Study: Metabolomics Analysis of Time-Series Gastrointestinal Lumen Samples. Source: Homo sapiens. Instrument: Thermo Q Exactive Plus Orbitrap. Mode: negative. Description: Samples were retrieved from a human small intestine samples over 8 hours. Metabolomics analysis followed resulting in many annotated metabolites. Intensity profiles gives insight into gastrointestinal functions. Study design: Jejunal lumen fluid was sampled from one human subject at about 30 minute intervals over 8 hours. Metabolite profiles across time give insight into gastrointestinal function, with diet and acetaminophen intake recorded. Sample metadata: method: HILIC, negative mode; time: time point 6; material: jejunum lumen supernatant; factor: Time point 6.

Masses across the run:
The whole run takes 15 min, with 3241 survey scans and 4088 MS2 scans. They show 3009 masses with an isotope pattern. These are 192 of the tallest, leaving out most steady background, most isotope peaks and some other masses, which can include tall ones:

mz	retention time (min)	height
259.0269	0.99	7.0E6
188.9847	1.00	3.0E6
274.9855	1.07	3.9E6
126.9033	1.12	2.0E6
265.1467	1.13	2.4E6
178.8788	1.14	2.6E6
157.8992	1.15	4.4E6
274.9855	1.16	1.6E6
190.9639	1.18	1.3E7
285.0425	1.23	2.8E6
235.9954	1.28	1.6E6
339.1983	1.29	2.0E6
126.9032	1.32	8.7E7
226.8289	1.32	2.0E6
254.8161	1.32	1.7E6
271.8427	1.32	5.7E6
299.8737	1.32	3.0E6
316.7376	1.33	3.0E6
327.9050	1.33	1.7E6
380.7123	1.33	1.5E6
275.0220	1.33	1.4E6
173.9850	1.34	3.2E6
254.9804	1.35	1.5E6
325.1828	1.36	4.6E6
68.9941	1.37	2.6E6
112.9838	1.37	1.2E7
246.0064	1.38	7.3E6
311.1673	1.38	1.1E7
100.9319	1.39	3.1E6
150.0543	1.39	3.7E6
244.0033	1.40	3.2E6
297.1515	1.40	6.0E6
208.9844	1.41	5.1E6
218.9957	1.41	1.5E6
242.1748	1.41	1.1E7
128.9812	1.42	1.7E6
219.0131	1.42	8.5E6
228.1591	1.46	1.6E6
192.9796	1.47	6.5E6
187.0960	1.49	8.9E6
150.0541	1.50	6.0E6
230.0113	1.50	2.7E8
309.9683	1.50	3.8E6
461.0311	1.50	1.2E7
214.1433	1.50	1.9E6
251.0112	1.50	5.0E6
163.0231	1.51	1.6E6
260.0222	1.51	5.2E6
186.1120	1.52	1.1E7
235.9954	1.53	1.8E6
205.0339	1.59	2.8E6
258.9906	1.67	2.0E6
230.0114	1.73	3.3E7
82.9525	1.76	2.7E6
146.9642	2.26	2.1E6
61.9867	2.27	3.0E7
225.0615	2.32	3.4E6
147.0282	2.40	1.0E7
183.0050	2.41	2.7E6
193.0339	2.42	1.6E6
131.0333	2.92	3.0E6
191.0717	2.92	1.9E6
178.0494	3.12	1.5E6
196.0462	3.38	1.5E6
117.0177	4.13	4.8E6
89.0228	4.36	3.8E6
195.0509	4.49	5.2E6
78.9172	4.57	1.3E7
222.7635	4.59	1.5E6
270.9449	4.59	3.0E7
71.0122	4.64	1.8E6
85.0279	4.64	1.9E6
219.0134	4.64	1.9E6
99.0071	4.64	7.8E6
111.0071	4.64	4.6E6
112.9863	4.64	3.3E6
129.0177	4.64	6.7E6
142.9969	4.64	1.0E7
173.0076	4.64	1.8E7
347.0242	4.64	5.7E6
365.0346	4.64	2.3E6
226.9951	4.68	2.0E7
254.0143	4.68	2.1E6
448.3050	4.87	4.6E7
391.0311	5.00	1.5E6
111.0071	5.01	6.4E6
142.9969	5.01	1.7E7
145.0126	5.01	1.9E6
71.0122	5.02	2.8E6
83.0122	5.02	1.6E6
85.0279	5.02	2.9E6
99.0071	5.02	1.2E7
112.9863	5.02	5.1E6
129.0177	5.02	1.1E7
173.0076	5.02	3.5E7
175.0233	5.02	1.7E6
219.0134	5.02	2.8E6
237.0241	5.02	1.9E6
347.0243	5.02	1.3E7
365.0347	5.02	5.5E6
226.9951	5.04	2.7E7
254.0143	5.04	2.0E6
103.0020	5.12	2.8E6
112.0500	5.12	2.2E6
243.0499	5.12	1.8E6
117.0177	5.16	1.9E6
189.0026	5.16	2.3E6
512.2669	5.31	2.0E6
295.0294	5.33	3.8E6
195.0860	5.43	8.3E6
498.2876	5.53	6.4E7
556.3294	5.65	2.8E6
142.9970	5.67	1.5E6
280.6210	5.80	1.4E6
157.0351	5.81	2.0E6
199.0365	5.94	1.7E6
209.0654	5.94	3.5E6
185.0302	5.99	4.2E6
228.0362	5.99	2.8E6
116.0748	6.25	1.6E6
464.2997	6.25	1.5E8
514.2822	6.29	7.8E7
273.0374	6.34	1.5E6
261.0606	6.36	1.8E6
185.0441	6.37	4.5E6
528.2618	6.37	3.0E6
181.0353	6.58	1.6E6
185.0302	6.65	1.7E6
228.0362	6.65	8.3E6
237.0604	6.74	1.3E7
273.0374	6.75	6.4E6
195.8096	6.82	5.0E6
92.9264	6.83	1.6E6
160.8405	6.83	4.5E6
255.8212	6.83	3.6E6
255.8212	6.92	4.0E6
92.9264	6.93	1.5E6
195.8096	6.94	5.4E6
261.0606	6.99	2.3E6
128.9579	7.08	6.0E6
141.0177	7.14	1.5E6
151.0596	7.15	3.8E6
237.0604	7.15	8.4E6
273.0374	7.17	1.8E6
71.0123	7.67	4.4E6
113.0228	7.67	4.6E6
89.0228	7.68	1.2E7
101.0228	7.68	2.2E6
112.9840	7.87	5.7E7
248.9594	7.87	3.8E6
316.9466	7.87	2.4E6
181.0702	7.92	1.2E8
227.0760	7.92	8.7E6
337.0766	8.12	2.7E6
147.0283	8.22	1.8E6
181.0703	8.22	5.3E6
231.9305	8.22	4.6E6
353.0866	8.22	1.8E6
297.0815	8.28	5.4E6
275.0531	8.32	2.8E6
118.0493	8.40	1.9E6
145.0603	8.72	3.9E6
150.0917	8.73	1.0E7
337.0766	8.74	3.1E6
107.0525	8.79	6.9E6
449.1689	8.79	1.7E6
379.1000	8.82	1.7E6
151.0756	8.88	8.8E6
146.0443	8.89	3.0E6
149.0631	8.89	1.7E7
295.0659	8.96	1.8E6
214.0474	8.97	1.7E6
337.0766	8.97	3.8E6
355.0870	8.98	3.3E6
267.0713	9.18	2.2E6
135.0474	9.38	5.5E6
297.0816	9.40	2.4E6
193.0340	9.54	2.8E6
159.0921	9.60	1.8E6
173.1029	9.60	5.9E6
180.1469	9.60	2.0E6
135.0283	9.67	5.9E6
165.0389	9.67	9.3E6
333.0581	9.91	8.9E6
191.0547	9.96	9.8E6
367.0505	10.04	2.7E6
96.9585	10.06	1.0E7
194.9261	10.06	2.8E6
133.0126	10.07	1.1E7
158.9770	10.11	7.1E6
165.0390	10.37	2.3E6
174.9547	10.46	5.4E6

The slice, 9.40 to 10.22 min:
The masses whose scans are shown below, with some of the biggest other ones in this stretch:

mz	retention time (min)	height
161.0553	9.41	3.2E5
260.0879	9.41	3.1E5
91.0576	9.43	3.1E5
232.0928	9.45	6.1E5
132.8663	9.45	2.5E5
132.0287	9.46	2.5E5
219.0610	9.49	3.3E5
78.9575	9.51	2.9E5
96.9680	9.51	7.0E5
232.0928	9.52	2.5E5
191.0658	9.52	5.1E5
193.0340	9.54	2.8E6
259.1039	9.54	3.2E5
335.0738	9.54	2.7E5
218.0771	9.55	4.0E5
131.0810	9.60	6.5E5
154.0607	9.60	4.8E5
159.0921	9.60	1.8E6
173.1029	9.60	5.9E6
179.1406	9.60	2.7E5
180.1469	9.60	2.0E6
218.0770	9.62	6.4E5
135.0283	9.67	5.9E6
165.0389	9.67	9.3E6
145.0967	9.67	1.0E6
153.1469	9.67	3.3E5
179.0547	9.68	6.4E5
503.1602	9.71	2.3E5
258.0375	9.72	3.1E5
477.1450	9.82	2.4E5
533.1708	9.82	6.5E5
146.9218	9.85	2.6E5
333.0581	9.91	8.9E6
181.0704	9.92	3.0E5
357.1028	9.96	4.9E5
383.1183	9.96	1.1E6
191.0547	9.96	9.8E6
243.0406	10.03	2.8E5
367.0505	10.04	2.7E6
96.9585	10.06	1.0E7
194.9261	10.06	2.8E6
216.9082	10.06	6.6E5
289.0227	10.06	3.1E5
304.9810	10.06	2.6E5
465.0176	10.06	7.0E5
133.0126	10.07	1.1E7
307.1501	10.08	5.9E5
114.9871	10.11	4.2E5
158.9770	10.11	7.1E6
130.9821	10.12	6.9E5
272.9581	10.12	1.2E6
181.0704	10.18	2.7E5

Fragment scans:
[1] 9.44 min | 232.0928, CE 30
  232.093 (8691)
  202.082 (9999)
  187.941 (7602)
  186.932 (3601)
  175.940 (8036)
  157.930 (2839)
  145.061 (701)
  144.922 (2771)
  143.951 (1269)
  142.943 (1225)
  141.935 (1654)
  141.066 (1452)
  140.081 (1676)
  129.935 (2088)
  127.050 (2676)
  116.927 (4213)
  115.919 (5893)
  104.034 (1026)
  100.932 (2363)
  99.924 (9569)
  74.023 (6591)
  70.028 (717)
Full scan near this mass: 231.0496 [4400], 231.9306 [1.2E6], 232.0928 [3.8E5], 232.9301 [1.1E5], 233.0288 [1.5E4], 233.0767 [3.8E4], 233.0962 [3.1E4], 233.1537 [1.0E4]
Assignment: Losses from the precursor: CH2O to 202.082. Assigned product ions: 202.082 C7H12N3O4-, 74.023 C2H4NO2-. Ion C8H14N3O5-, likely [M-H]- of C8H15N3O5; structure open. Much of the strong signal is not assigned to this ion. The spectrum may be mixed.

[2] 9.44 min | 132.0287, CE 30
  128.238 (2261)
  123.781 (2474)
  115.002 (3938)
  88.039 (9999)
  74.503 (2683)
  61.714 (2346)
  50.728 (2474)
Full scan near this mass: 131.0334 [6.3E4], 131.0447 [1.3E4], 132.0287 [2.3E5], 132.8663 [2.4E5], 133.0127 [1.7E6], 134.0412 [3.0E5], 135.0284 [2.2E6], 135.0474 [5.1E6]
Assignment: Losses from the precursor: NH3 to 115.002, CO2 to 88.039. Fragment formulas: 115.002 C4H3O4-, 88.039 C3H6NO2-. [M-H]- of C4H7NO4: Aspartic acid, NC(CC(=O)O)C(=O)O. Likely class: Carboxylic acids and derivatives.
Structure candidates for C4H7NO4 [M-H]-, most likely first:
Aspartic acid, NC(CC(=O)O)C(=O)O 96%
something else 4%

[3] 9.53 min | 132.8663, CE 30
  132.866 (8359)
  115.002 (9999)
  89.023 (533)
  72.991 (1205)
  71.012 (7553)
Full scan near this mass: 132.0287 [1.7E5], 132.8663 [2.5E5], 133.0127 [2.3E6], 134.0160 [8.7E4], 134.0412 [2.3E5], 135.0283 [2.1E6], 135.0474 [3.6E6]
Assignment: No confident match or formula. The spectrum may be mixed.

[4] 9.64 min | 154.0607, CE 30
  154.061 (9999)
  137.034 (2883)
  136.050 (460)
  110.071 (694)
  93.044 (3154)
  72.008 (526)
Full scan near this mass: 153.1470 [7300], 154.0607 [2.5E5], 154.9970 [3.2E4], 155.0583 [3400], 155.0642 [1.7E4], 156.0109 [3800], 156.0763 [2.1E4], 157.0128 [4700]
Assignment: Assigned product ions: 137.034 C6H5N2O2-, 110.071 C5H8N3-, 93.044 C5H5N2-. Ion formula C6H8N3O2-; adduct and structure open. Likely class: Carboxylic acids and derivatives.

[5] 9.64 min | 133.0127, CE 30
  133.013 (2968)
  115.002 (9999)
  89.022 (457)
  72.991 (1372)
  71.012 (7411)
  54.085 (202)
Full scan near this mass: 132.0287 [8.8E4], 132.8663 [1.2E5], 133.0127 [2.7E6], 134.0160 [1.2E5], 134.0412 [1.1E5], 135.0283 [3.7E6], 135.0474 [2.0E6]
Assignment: Ion formula C4H5O5-; adduct and structure open.

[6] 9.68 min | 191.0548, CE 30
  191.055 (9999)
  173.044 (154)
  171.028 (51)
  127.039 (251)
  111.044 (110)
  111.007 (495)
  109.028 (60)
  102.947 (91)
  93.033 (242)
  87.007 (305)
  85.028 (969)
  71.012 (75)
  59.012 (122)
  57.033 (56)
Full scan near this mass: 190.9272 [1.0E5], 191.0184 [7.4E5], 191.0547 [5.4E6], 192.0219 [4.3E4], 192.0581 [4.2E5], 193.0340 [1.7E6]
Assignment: Assigned ions: 127.039 C6H7O3-, 93.033 C6H5O-, 87.007 C3H3O3-, 85.028 C4H5O2-. Quinic acid, C7H12O6, [M-H]-, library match (level 2). SMILES O=C(O)C1(O)CC(O)C(O)C(O)C1. Compound class: Organooxygen compounds.

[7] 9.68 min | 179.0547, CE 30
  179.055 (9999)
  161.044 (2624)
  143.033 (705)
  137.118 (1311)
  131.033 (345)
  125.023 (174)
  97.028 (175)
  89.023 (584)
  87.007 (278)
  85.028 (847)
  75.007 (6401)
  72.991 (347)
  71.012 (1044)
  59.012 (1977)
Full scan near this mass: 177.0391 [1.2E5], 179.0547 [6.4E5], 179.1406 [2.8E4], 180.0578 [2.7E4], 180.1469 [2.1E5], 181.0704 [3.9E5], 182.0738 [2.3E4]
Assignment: Ion formula C6H11O6-; adduct and structure open.

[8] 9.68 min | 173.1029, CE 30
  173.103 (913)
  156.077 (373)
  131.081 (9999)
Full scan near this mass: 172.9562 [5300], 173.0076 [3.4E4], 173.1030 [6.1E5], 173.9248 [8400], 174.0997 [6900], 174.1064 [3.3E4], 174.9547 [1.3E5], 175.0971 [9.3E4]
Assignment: [M-H]- of C6H14N4O2: Arginine, NC(N)=NCCCC(N)C(=O)O.
Structure candidates for C6H14N4O2 [M-H]-, most likely first:
Arginine, NC(N)=NCCCC(N)C(=O)O 92%
something else 8%

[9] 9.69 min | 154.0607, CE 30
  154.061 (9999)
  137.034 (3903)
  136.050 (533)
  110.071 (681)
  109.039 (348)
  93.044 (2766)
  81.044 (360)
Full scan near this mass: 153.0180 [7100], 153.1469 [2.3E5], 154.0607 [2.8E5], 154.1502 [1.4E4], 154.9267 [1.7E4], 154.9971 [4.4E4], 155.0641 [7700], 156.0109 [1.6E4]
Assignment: [M-H]-, C6H9N3O2, NC(Cc1c[nH]cn1)C(=O)O, histidine [level 2]. Compound class: Organic acids and derivatives > Carboxylic acids and derivatives.

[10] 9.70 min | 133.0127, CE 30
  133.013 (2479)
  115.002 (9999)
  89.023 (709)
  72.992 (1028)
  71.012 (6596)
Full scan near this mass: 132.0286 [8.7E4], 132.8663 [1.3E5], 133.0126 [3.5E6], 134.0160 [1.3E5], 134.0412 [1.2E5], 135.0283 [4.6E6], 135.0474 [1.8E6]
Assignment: Peaks explained: 115.002 C4H3O4-, 72.992 C2HO3-, 71.012 C3H3O2-. Ion formula C4H5O5-; adduct and structure open.

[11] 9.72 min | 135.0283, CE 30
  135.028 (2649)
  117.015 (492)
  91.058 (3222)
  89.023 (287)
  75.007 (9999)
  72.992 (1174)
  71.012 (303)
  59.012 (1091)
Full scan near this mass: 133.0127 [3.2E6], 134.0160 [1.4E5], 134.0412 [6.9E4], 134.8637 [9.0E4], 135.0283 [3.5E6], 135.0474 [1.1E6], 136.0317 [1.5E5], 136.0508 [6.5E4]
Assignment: Losses: CH2O2 (formic acid (or H2O + CO)) to 89.023. Diagnostic: 59.012 acetate or sugar cross-ring ion. [M-H]- of Threonic acid (C4H8O5); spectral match. O=C(O)C(O)C(O)CO. Belongs to Organic oxygen compounds / Organooxygen compounds.

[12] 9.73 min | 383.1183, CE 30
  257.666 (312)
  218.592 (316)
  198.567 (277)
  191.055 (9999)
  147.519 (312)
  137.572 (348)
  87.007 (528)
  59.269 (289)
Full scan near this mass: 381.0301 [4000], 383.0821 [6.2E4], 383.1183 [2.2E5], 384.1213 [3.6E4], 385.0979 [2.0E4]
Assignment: Assigned ions: 191.055 C7H11O6-, 87.007 C3H3O3-. Tentative composition C14H23O12-.

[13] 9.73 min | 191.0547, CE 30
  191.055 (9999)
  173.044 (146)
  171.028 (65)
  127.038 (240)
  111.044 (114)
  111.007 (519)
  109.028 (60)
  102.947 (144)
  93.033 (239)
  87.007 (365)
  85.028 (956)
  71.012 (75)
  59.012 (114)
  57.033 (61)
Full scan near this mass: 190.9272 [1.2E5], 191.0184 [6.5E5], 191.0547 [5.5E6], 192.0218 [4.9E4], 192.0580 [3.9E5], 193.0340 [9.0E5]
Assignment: Quinic acid, C7H12O6, [M-H]-, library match (level 2). SMILES C1(O)CC(O)(C(=O)O)CC(O)C1O

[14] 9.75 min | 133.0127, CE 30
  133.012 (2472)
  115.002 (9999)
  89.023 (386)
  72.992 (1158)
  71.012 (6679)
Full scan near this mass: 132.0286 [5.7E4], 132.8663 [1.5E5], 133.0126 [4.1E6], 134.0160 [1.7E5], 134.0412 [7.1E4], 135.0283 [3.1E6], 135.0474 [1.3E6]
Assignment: Peaks explained: 115.002 C4H3O4-, 71.012 C3H3O2-. Ion formula C4H5O5-; adduct and structure open.

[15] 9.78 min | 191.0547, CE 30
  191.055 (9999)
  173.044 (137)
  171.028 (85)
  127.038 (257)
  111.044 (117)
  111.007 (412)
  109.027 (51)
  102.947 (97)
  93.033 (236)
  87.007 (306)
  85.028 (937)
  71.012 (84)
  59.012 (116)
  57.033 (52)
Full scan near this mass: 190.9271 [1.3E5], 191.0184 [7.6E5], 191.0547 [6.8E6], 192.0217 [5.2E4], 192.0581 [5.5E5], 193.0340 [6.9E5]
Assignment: [M-H]-, C7H12O6, O=C(O)C1(O)CC(O)C(O)C(O)C1, Quinic acid [level 2]. (Organic oxygen compounds > Organooxygen compounds)

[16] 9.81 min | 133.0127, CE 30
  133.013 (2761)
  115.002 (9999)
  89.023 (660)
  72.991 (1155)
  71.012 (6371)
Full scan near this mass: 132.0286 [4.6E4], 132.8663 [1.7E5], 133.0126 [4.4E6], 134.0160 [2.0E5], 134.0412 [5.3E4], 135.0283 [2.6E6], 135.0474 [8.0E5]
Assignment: Peaks explained: 115.002 C4H3O4-, 89.023 C3H5O3-, 72.991 C2HO3-, 71.012 C3H3O2-. Ion formula C4H5O5-; adduct and structure open.

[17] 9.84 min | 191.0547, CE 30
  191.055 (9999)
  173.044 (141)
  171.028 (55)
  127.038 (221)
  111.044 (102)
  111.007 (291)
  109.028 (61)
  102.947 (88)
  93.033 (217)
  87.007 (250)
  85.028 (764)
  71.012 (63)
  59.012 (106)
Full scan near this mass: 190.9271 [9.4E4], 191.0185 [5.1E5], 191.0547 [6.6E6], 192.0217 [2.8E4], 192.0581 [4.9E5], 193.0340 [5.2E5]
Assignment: Level 2: Quinic acid | C7H12O6 | [M-H]- | O=C(O)C1(O)CC(O)C(O)C(O)C1. (Organic oxygen compounds / Organooxygen compounds)

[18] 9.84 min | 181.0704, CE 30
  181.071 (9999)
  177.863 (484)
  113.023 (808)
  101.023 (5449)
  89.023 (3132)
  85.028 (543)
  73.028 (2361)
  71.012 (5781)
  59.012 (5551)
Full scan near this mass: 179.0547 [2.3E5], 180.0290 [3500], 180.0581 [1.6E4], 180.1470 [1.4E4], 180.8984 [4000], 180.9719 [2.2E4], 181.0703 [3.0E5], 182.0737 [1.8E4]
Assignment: Level 3: C6H14O6 | [M-H]- | Mannitol or isomer | OCC(O)C(O)C(O)C(O)CO. (Organic oxygen compounds > Organooxygen compounds)

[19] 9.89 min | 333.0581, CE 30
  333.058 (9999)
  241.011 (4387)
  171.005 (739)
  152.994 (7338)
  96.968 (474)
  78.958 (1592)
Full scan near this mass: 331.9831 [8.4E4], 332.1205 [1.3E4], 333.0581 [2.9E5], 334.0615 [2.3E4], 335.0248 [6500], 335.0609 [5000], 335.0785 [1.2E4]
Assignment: Ion C9H18O11P-, likely [M-H]- of C9H19O11P; structure open. Likely class: Glycerophospholipids.
Structure candidates for C9H19O11P [M-H]-, most likely first:
Glycerylphosphoinositol, O=P(O)(OCC(O)CO)OC1C(O)C(O)C(O)C(O)C1O 49%
O=P(O)(OCC(O)CO)OC1OC(CO)C(O)C(O)C1O 7%
O=P(O)(OC(CO)CO)OC1C(O)C(O)C(O)C(O)C1O (in silico) 3%
something else 41%

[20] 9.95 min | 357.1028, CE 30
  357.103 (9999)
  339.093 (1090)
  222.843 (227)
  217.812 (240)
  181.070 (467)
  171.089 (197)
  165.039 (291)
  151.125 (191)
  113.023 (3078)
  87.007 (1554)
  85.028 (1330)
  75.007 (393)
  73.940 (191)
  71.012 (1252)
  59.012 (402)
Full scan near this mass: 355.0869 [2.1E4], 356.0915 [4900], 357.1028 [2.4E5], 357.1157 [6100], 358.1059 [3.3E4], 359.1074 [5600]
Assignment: Ion C12H21O12-, likely [M-H]- of C12H22O12; structure open.

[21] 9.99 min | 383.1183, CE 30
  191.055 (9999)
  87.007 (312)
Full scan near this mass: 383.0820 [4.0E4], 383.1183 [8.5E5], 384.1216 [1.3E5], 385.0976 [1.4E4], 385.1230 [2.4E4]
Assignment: Ion formula C14H23O12-; adduct and structure open.

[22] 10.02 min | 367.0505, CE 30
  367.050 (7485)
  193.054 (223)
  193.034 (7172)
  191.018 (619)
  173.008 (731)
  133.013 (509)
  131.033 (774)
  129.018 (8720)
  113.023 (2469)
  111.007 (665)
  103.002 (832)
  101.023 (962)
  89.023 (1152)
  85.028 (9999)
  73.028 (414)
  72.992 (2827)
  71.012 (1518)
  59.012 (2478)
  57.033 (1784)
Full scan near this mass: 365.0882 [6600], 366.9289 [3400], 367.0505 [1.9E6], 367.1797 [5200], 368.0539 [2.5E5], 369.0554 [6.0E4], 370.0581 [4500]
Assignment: Ion C12H15O13-, likely [M-H]- of C12H16O13; structure open.

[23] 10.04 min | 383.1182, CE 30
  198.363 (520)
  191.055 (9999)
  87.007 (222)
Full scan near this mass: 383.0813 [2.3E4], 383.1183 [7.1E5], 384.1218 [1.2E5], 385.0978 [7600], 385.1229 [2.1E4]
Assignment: Tentative composition C14H23O12-.

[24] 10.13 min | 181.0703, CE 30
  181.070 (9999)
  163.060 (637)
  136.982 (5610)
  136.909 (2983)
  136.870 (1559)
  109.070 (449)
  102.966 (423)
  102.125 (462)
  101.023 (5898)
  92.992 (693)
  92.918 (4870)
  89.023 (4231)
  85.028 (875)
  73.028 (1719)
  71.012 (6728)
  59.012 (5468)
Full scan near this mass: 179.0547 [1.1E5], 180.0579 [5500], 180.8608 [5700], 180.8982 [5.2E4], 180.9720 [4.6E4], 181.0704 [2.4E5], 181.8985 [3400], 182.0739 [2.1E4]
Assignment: Tentatively Mannitol, OCC(O)C(O)C(O)C(O)CO or a related isomer (C6H14O6, [M-H]-). Likely class: Organooxygen compounds.

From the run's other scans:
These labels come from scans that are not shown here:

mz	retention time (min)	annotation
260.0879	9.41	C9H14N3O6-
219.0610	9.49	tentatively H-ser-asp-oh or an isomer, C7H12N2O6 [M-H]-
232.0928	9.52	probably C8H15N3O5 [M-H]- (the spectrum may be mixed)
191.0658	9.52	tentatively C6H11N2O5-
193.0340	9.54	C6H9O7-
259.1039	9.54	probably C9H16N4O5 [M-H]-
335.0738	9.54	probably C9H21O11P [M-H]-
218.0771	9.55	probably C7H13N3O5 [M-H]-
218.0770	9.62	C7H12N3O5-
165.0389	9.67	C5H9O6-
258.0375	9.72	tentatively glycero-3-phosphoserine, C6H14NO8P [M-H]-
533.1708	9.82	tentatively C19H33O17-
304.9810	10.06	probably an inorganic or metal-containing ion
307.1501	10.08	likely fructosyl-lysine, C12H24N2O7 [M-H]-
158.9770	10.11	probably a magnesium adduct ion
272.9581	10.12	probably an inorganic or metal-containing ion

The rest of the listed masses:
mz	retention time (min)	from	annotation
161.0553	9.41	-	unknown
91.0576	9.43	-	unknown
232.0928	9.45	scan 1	probably C8H15N3O5 [M-H]- (the spectrum may be mixed)
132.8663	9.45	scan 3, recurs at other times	unknown (perhaps background, or a peak's tail)
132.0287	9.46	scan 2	Aspartic acid, C4H7NO4 [M-H]-
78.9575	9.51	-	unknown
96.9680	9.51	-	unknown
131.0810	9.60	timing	probably an in-source fragment of the molecule that gives 173.1029 (Arginine)
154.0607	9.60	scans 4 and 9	putatively histidine, C6H9N3O2 [M-H]-
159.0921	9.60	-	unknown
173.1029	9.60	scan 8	Arginine, C6H14N4O2 [M-H]-
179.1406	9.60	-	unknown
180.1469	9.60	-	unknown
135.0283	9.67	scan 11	putatively Threonic acid, C4H8O5 [M-H]-
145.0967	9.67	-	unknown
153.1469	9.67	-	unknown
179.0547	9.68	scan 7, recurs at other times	C6H11O6- (perhaps background, or a peak's tail)
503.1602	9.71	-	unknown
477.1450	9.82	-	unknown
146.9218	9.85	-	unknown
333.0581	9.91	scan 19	probably C9H19O11P [M-H]-
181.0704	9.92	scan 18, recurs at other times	tentatively Mannitol or an isomer, C6H14O6 [M-H]- (perhaps background, or a peak's tail)
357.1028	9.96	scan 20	probably C12H22O12 [M-H]-
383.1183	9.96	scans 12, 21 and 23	tentatively C14H23O12-
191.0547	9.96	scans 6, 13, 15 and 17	putatively Quinic acid, C7H12O6 [M-H]-
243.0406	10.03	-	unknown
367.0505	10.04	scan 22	probably C12H16O13 [M-H]-
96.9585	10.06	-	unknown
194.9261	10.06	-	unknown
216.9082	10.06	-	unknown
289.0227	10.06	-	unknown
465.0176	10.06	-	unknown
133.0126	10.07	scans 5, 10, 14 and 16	C4H5O5-
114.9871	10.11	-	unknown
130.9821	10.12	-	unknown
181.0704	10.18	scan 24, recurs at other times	tentatively Mannitol or an isomer, C6H14O6 [M-H]- (perhaps background, or a peak's tail)

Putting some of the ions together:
- At 9.60 min, 2 masses probably come from one molecule, Arginine (C6H14N4O2): 173.1029 [M-H]- and 131.0810 fragment.